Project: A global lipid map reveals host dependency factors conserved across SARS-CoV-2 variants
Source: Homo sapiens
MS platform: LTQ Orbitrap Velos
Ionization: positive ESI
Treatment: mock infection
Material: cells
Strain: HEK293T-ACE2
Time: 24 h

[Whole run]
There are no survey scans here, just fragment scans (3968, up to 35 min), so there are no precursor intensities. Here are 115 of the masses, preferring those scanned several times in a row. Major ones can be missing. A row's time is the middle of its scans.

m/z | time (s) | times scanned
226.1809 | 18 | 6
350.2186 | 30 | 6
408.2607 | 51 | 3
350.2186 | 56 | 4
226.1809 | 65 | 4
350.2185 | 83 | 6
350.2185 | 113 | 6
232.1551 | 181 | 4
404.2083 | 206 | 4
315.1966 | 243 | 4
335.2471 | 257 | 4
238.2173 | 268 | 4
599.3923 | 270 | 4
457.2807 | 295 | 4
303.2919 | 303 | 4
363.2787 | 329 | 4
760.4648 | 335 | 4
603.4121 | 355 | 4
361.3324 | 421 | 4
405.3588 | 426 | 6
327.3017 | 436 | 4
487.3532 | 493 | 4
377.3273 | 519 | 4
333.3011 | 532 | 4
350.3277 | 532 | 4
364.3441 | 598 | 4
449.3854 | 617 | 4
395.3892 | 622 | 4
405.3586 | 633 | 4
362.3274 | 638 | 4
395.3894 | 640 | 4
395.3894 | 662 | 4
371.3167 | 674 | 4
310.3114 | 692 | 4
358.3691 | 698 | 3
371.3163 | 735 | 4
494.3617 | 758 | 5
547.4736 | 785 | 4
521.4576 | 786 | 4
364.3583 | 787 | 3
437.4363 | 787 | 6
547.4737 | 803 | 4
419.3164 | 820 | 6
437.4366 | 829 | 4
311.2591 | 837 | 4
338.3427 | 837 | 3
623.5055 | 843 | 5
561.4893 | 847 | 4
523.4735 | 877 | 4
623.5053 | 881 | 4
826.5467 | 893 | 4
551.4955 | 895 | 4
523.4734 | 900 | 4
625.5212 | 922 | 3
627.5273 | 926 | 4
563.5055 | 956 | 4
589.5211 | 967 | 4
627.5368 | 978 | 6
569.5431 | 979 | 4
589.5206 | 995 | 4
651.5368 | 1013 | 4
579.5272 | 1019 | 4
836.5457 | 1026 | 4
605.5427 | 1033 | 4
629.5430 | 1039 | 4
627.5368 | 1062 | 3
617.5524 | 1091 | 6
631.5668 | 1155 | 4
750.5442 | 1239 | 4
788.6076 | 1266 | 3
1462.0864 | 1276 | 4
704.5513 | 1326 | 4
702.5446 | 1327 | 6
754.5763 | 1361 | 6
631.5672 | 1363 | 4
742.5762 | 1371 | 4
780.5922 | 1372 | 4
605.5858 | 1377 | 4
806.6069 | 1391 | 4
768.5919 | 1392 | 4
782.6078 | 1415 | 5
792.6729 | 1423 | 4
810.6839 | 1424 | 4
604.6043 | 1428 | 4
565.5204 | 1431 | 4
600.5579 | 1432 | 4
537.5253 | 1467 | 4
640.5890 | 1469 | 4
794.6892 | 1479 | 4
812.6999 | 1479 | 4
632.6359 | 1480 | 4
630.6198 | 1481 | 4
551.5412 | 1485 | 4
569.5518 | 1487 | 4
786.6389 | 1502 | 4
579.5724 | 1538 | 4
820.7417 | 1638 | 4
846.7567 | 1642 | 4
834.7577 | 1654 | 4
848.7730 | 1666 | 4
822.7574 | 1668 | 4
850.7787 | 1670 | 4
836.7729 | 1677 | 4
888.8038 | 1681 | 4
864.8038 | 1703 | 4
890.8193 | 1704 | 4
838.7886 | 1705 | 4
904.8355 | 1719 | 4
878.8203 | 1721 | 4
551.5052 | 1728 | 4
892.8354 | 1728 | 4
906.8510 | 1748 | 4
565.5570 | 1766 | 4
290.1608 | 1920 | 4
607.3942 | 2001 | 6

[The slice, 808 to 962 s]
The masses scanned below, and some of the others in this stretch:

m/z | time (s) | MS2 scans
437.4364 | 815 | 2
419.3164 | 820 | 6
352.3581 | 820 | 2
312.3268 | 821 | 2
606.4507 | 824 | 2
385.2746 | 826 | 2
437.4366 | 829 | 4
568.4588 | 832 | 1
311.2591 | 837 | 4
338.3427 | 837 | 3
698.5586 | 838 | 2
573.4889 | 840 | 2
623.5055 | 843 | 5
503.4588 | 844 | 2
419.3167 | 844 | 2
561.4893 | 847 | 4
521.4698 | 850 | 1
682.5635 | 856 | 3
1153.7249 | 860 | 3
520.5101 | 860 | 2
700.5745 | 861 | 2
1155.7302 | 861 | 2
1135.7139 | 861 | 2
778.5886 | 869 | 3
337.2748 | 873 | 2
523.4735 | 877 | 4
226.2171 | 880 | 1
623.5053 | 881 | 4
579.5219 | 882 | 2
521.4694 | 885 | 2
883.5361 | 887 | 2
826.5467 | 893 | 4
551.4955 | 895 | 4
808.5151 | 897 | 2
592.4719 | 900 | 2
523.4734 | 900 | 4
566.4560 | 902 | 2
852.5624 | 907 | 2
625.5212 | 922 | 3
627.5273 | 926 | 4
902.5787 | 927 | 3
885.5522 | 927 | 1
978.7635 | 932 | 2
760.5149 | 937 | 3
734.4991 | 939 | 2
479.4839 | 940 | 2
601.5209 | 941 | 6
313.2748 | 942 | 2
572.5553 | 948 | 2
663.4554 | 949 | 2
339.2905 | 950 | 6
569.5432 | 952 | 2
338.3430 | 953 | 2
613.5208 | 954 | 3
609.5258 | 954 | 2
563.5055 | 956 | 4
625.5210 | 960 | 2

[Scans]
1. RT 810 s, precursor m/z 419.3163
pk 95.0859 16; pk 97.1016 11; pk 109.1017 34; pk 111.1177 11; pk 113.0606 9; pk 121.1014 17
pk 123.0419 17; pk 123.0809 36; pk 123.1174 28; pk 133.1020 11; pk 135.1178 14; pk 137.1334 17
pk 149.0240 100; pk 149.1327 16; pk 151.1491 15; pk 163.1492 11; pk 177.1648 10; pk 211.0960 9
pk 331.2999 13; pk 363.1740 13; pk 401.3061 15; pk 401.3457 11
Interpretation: The ion is C26H43O4+. Estimated probability 0.94.
Peaks: 401.3061 = C26H41O3+ loss of H2O; 331.2999 = C23H39O+ loss of C3H4O3; 177.1648 = C13H21+; 163.1492 = C12H19+; 151.1491 = C11H19+; 149.1327 = C11H17+; 149.0240 = C8H5O3+; 137.1334 = C10H17+; 135.1178 = C10H15+; 133.1020 = C10H13+; 123.1174 = C9H15+; 123.0809 = C8H11O+; 121.1014 = C9H13+; 113.0606 = C6H9O2+; 111.1177 = C8H15+; 109.1017 = C8H13+; 97.1016 = C7H13+; 95.0859 = C7H11+

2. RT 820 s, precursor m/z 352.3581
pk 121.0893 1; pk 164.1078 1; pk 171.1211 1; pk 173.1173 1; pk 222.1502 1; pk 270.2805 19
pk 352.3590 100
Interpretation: The ion is C23H46NO+. Estimated probability 0.96.
Peaks: 352.3590 = precursor; 270.2805 = C17H36NO+ loss of C6H10

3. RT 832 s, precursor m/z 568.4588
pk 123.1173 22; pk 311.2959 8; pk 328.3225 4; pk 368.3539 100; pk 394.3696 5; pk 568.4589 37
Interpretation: Ion formula probably C33H62NO6+. Estimated probability 0.85.
Peaks: 568.4589 = precursor; 394.3696 = C25H48NO2+; 368.3539 = C23H46NO2+; 328.3225 = C20H42NO2+; 311.2959 = C20H39O2+; 123.1173 = C9H15+

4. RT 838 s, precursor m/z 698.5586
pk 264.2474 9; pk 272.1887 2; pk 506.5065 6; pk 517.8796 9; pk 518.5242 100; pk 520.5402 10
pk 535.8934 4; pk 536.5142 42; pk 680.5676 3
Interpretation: Reads as inorganic or metal-containing ion. Estimated probability 0.80.

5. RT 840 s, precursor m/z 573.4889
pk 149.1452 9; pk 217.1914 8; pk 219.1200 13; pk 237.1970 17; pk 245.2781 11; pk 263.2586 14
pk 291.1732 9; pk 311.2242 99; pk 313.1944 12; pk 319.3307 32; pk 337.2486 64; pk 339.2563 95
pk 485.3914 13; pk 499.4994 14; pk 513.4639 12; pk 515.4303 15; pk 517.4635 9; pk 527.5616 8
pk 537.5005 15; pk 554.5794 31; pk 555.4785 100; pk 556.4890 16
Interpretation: The ion is C37H65O4+.

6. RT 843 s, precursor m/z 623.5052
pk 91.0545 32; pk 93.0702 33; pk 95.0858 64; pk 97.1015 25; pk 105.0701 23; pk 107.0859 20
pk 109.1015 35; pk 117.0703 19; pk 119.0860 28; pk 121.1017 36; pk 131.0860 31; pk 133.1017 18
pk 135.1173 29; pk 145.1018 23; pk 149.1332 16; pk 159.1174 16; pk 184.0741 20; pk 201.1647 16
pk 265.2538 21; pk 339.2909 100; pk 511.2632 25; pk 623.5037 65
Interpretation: Ion C41H67O4+, likely [M+H-H2O]+ of C41H68O5; structure open. Estimated probability 0.95. Class: Glycerolipids.
Peaks: 623.5037 = precursor; 339.2909 = C21H39O3+; 265.2538 = C18H33O+; 201.1647 = C15H21+; 159.1174 = C12H15+; 149.1332 = C11H17+; 145.1018 = C11H13+; 135.1173 = C10H15+; 133.1017 = C10H13+; 131.0860 = C10H11+; 121.1017 = C9H13+; 119.0860 = C9H11+; 117.0703 = C9H9+; 109.1015 = C8H13+; 107.0859 = C8H11+; 105.0701 = C8H9+; 97.1015 = C7H13+; 95.0858 = C7H11+; 93.0702 = C7H9+; 91.0545 = C7H7+

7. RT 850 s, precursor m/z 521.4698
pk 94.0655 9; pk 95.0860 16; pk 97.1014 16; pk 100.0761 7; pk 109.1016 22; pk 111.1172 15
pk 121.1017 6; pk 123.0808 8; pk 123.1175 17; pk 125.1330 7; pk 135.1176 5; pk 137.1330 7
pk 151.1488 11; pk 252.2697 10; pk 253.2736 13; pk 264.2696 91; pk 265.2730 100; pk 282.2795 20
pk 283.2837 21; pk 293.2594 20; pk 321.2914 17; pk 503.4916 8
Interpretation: Small ions: 151.1488 C11H19+, 137.1330 C10H17+, 125.1330 C9H17+, 123.1175 C9H15+, 123.0808 C8H11O+, 121.1017 C9H13+, 111.1172 C8H15+, 109.1016 C8H13+, 100.0761 C5H10NO+, 97.1014 C7H13+, 95.0860 C7H11+, 94.0655 C6H8N+. Formula: undetermined. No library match.

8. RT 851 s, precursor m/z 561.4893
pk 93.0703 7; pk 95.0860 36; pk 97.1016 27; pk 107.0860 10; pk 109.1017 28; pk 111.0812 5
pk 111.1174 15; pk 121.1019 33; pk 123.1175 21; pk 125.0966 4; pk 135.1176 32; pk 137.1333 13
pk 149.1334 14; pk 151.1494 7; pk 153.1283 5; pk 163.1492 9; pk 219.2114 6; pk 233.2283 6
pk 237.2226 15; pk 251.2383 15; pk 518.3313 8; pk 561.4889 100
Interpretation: The ion is C36H65O4+. Estimated probability 1.00. Class: Glycerolipids.
Peaks: 561.4889 = precursor; 251.2383 = C17H31O+; 237.2226 = C16H29O+; 233.2283 = C17H29+; 219.2114 = C16H27+; 163.1492 = C12H19+; 153.1283 = C10H17O+; 151.1494 = C11H19+; 149.1334 = C11H17+; 137.1333 = C10H17+; 135.1176 = C10H15+; 125.0966 = C8H13O+; 123.1175 = C9H15+; 121.1019 = C9H13+; 111.1174 = C8H15+; 111.0812 = C7H11O+; 109.1017 = C8H13+; 107.0860 = C8H11+; 97.1016 = C7H13+; 95.0860 = C7H11+; 93.0703 = C7H9+

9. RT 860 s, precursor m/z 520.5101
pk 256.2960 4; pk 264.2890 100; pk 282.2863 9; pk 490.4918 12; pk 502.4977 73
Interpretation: Ion formula probably C34H66NO2+. This scan alone may not settle the call. Some main peaks are unassigned, so the spectrum may be mixed.

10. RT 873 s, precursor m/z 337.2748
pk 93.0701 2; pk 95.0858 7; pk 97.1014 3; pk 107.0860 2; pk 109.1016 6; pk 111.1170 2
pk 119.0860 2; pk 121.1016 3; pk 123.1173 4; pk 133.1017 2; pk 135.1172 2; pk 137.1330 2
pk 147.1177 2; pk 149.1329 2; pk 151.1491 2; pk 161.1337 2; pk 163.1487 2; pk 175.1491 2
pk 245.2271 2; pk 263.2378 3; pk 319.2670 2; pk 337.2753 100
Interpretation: The ion is C21H37O3+. Estimated probability 1.00.
Peaks: 337.2753 = precursor; 263.2378 = C18H31O+ loss of C3H6O2; 245.2271 = C18H29+ loss of C3H8O3; 175.1491 = C13H19+; 163.1487 = C12H19+; 161.1337 = C12H17+; 151.1491 = C11H19+; 149.1329 = C11H17+; 147.1177 = C11H15+; 137.1330 = C10H17+; 135.1172 = C10H15+; 133.1017 = C10H13+; 123.1173 = C9H15+; 121.1016 = C9H13+; 119.0860 = C9H11+; 111.1170 = C8H15+; 109.1016 = C8H13+; 107.0860 = C8H11+; 97.1014 = C7H13+; 95.0858 = C7H11+; 93.0701 = C7H9+

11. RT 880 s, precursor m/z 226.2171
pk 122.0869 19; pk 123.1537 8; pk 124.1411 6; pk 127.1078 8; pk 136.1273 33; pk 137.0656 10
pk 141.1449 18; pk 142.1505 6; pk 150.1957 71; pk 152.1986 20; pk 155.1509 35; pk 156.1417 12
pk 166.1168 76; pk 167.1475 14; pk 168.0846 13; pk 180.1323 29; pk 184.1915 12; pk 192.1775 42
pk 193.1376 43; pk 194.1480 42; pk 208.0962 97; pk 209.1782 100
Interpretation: Ion formula probably C14H28NO+. Some main peaks are unassigned, so the spectrum may be mixed.

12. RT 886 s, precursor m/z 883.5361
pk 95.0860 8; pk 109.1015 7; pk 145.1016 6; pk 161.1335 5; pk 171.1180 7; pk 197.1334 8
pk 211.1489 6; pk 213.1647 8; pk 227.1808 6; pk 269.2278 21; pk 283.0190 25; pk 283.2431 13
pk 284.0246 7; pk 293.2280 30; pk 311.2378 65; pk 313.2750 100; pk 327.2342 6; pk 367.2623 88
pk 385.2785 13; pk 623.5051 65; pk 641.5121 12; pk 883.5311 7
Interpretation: [M+H]+ of PI 38:6, C47H79O13P. Estimated probability 0.95.
Peaks: 883.5311 = precursor; 367.2623 = C18H40O5P+; 327.2342 = C22H31O2+; 313.2750 = C19H37O3+; 311.2378 = C22H31O+; 293.2280 = C22H29+; 283.2431 = C21H31+; 269.2278 = C20H29+; 227.1808 = C17H23+; 213.1647 = C16H21+; 211.1489 = C16H19+; 197.1334 = C15H17+; 171.1180 = C13H15+; 161.1335 = C12H17+; 145.1016 = C11H13+; 109.1015 = C8H13+; 95.0860 = C7H11+

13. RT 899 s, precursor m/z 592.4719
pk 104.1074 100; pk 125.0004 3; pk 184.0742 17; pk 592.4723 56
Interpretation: [M+H]+ of LPC O-24:1, C32H66NO6P. Estimated probability 0.94.
Peaks: 592.4723 = precursor; 184.0742 = C5H15NO4P+; 104.1074 = C5H14NO+

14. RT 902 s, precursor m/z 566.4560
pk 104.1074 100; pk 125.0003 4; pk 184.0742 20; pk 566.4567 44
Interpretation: The ion is C30H65NO6P+. Estimated probability 1.00. Class: Glycerophospholipids.
Peaks: 566.4567 = precursor; 184.0742 = C5H15NO4P+; 104.1074 = C5H14NO+

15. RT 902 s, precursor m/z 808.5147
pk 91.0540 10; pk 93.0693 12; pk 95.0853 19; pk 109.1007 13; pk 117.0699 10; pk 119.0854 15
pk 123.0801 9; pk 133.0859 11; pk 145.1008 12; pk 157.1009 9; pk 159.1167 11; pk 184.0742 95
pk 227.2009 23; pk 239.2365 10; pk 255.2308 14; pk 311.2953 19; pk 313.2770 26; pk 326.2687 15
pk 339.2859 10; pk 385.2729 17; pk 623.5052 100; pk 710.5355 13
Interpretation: [M+H]+ of PS 38:6, C44H74NO10P (rule-based lipid annotation).
Peaks: 385.2729 = C18H42O6P+; 313.2770 = C22H35N+•; 311.2953 = C20H39O2+; 227.2009 = C14H27O2+; 159.1167 = C12H15+; 157.1009 = C12H13+; 145.1008 = C11H13+; 123.0801 = C8H11O+; 119.0854 = C9H11+; 117.0699 = C9H9+; 109.1007 = C8H13+; 95.0853 = C7H11+; 93.0693 = C7H9+; 91.0540 = C7H7+

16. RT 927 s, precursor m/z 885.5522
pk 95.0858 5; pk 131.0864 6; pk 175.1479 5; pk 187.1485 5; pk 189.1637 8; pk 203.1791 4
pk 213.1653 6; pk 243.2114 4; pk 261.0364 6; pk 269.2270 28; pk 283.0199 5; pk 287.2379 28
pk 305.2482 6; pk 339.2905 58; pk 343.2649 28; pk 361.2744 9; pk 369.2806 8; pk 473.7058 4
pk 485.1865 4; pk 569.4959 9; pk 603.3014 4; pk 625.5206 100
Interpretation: Ion C47H82O13P+, likely [M+H]+ of C47H81O13P; structure open. Estimated probability 0.94. Class: Glycerophospholipids.
Peaks: 569.4959 = C38H65O3+; 369.2806 = C25H37O2+; 361.2744 = C23H37O3+; 343.2649 = C23H35O2+; 339.2905 = C21H39O3+; 305.2482 = C20H33O2+; 287.2379 = C20H31O+; 269.2270 = C20H29+; 243.2114 = C18H27+; 213.1653 = C16H21+; 189.1637 = C14H21+; 187.1485 = C14H19+; 175.1479 = C13H19+; 131.0864 = C10H11+; 95.0858 = C7H11+

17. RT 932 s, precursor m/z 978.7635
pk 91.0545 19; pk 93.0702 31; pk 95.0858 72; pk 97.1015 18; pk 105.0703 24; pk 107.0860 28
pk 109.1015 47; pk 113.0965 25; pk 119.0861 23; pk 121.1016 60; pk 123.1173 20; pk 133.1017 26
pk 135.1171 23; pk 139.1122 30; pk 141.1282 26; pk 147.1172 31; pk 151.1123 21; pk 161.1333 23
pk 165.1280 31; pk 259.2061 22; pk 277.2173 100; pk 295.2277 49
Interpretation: Ion C57H104NO11+, likely [M+NH4]+ of C57H100O11; structure open. Estimated probability 0.76. Class: Glycerolipids.
Peaks: 295.2277 = C18H31O3+; 277.2173 = C18H29O2+; 259.2061 = C18H27O+; 165.1280 = C11H17O+; 161.1333 = C12H17+; 151.1123 = C10H15O+; 147.1172 = C11H15+; 141.1282 = C9H17O+; 139.1122 = C9H15O+; 135.1171 = C10H15+; 133.1017 = C10H13+; 123.1173 = C9H15+; 121.1016 = C9H13+; 119.0861 = C9H11+; 113.0965 = C7H13O+; 109.1015 = C8H13+; 107.0860 = C8H11+; 105.0703 = C8H9+; 97.1015 = C7H13+; 95.0858 = C7H11+; 93.0702 = C7H9+; 91.0545 = C7H7+

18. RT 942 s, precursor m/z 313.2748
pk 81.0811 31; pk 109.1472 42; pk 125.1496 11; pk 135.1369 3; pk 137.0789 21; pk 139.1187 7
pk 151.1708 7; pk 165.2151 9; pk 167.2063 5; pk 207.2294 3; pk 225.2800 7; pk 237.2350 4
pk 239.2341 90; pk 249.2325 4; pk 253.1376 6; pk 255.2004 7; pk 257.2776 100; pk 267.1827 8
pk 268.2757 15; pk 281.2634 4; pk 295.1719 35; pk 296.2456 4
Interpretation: The ion is C19H37O3+. This scan alone may not settle the call. Some main peaks are unassigned, so the spectrum may be mixed.

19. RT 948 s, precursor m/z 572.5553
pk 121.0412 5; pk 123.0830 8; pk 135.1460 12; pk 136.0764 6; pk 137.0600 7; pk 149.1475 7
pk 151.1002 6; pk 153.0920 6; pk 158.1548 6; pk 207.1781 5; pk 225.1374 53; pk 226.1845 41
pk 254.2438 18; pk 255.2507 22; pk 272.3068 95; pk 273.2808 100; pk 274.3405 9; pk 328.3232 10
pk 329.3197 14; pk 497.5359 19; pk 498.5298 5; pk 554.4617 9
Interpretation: Small ions: 158.1548 C9H20NO+, 153.0920 C9H13O2+, 136.0764 C8H10NO+. Formula: undetermined. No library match.

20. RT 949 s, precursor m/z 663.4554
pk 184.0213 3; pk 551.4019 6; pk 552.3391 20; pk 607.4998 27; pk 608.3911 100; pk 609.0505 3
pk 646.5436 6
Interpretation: The ion is C42H64O4P+. This scan alone may not settle the call. Some main peaks are unassigned, so the spectrum may be mixed.

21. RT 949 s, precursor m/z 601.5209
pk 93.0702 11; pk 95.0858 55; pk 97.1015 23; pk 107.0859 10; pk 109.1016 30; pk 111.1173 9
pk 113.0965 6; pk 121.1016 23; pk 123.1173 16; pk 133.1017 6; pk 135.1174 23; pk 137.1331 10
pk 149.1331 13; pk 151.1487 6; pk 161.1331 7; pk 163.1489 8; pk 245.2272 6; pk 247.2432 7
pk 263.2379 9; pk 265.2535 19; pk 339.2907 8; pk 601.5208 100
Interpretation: Ion C39H69O4+, likely [M+H-H2O]+ of C39H70O5; structure open. Estimated probability 0.83.
Peaks: 601.5208 = precursor; 339.2907 = C21H39O3+; 265.2535 = C18H33O+; 263.2379 = C18H31O+; 247.2432 = C18H31+; 245.2272 = C18H29+; 163.1489 = C12H19+; 161.1331 = C12H17+; 151.1487 = C11H19+; 149.1331 = C11H17+; 137.1331 = C10H17+; 135.1174 = C10H15+; 133.1017 = C10H13+; 123.1173 = C9H15+; 121.1016 = C9H13+; 113.0965 = C7H13O+; 111.1173 = C8H15+; 109.1016 = C8H13+; 107.0859 = C8H11+; 97.1015 = C7H13+; 95.0858 = C7H11+; 93.0702 = C7H9+

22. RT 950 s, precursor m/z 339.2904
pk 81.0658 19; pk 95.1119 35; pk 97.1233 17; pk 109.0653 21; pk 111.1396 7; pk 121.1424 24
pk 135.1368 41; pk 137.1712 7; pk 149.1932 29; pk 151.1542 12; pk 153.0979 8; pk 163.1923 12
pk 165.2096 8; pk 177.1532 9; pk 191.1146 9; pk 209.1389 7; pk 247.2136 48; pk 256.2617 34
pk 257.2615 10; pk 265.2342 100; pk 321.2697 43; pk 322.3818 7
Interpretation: The ion is C21H39O3+. This scan alone may not settle the call. Some main peaks are unassigned, so the spectrum may be mixed.

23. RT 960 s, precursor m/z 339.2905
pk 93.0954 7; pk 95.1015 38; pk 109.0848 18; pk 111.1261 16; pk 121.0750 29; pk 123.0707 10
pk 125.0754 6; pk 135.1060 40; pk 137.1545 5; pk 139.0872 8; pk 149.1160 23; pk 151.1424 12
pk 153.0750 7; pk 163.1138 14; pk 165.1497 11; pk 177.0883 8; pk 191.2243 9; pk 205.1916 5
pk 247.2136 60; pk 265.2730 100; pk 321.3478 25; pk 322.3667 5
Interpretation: Ion formula probably C21H39O3+. This scan alone may not settle the call. Some main peaks are unassigned, so the spectrum may be mixed.

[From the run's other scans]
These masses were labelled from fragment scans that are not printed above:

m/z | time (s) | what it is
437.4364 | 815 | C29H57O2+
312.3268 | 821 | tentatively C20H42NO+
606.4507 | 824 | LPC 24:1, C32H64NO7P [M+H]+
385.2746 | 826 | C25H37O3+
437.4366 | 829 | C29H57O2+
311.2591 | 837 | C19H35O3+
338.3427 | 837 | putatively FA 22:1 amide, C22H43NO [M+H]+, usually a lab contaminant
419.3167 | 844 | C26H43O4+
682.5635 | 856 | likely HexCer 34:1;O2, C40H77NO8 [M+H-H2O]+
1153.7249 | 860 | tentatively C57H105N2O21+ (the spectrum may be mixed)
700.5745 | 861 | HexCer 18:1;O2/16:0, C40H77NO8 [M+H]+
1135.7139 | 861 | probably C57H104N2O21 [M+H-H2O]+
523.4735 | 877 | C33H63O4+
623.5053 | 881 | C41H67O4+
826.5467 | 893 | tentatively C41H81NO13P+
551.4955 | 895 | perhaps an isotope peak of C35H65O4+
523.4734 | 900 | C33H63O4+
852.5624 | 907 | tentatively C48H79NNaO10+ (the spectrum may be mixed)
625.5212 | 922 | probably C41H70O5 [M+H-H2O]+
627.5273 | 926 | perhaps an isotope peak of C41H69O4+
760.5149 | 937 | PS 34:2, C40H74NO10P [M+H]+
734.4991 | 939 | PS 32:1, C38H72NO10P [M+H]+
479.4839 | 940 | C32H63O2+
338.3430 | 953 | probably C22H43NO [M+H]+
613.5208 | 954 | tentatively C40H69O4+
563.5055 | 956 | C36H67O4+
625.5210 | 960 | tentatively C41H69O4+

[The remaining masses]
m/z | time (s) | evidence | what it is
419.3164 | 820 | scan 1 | C26H43O4+
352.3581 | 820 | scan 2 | C23H46NO+
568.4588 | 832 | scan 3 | tentatively C33H62NO6+
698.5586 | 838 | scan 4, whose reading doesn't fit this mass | unassigned
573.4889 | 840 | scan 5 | probably C37H65O4+
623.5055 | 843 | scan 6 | probably C41H68O5 [M+H-H2O]+
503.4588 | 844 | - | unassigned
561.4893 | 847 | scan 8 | C36H65O4+
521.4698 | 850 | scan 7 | unassigned
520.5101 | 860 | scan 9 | tentatively C34H66NO2+ (the spectrum may be mixed)
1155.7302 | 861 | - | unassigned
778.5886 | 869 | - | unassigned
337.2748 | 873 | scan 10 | C21H37O3+
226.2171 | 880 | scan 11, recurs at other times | tentatively C14H28NO+ (the spectrum may be mixed) (perhaps background, or a peak's tail)
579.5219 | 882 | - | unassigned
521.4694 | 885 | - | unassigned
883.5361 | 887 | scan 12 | PI 38:6, C47H79O13P [M+H]+
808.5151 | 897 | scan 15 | PS 38:6, C44H74NO10P [M+H]+
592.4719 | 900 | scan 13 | LPC O-24:1, C32H66NO6P [M+H]+
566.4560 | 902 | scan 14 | C30H65NO6P+
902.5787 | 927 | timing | probably [M+NH4]+ of the molecule that gives 885.5522 (C47H81O13P)
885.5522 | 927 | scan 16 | probably C47H81O13P [M+H]+
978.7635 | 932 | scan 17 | probably C57H100O11 [M+NH4]+
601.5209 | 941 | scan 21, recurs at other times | probably C39H70O5 [M+H-H2O]+ (perhaps background, or a peak's tail)
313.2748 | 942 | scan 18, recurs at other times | probably C19H37O3+ (the spectrum may be mixed) (perhaps background, or a peak's tail)
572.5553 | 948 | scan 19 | unassigned
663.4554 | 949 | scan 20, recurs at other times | probably C42H64O4P+ (the spectrum may be mixed) (perhaps background, or a peak's tail)
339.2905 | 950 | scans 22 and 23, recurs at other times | probably C21H39O3+ (the spectrum may be mixed) (perhaps background, or a peak's tail)
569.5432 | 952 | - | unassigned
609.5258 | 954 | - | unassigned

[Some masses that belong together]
- At 927 s, 2 masses probably come from one molecule, C47H81O13P: 885.5522 [M+H]+ and 902.5787 [M+NH4]+.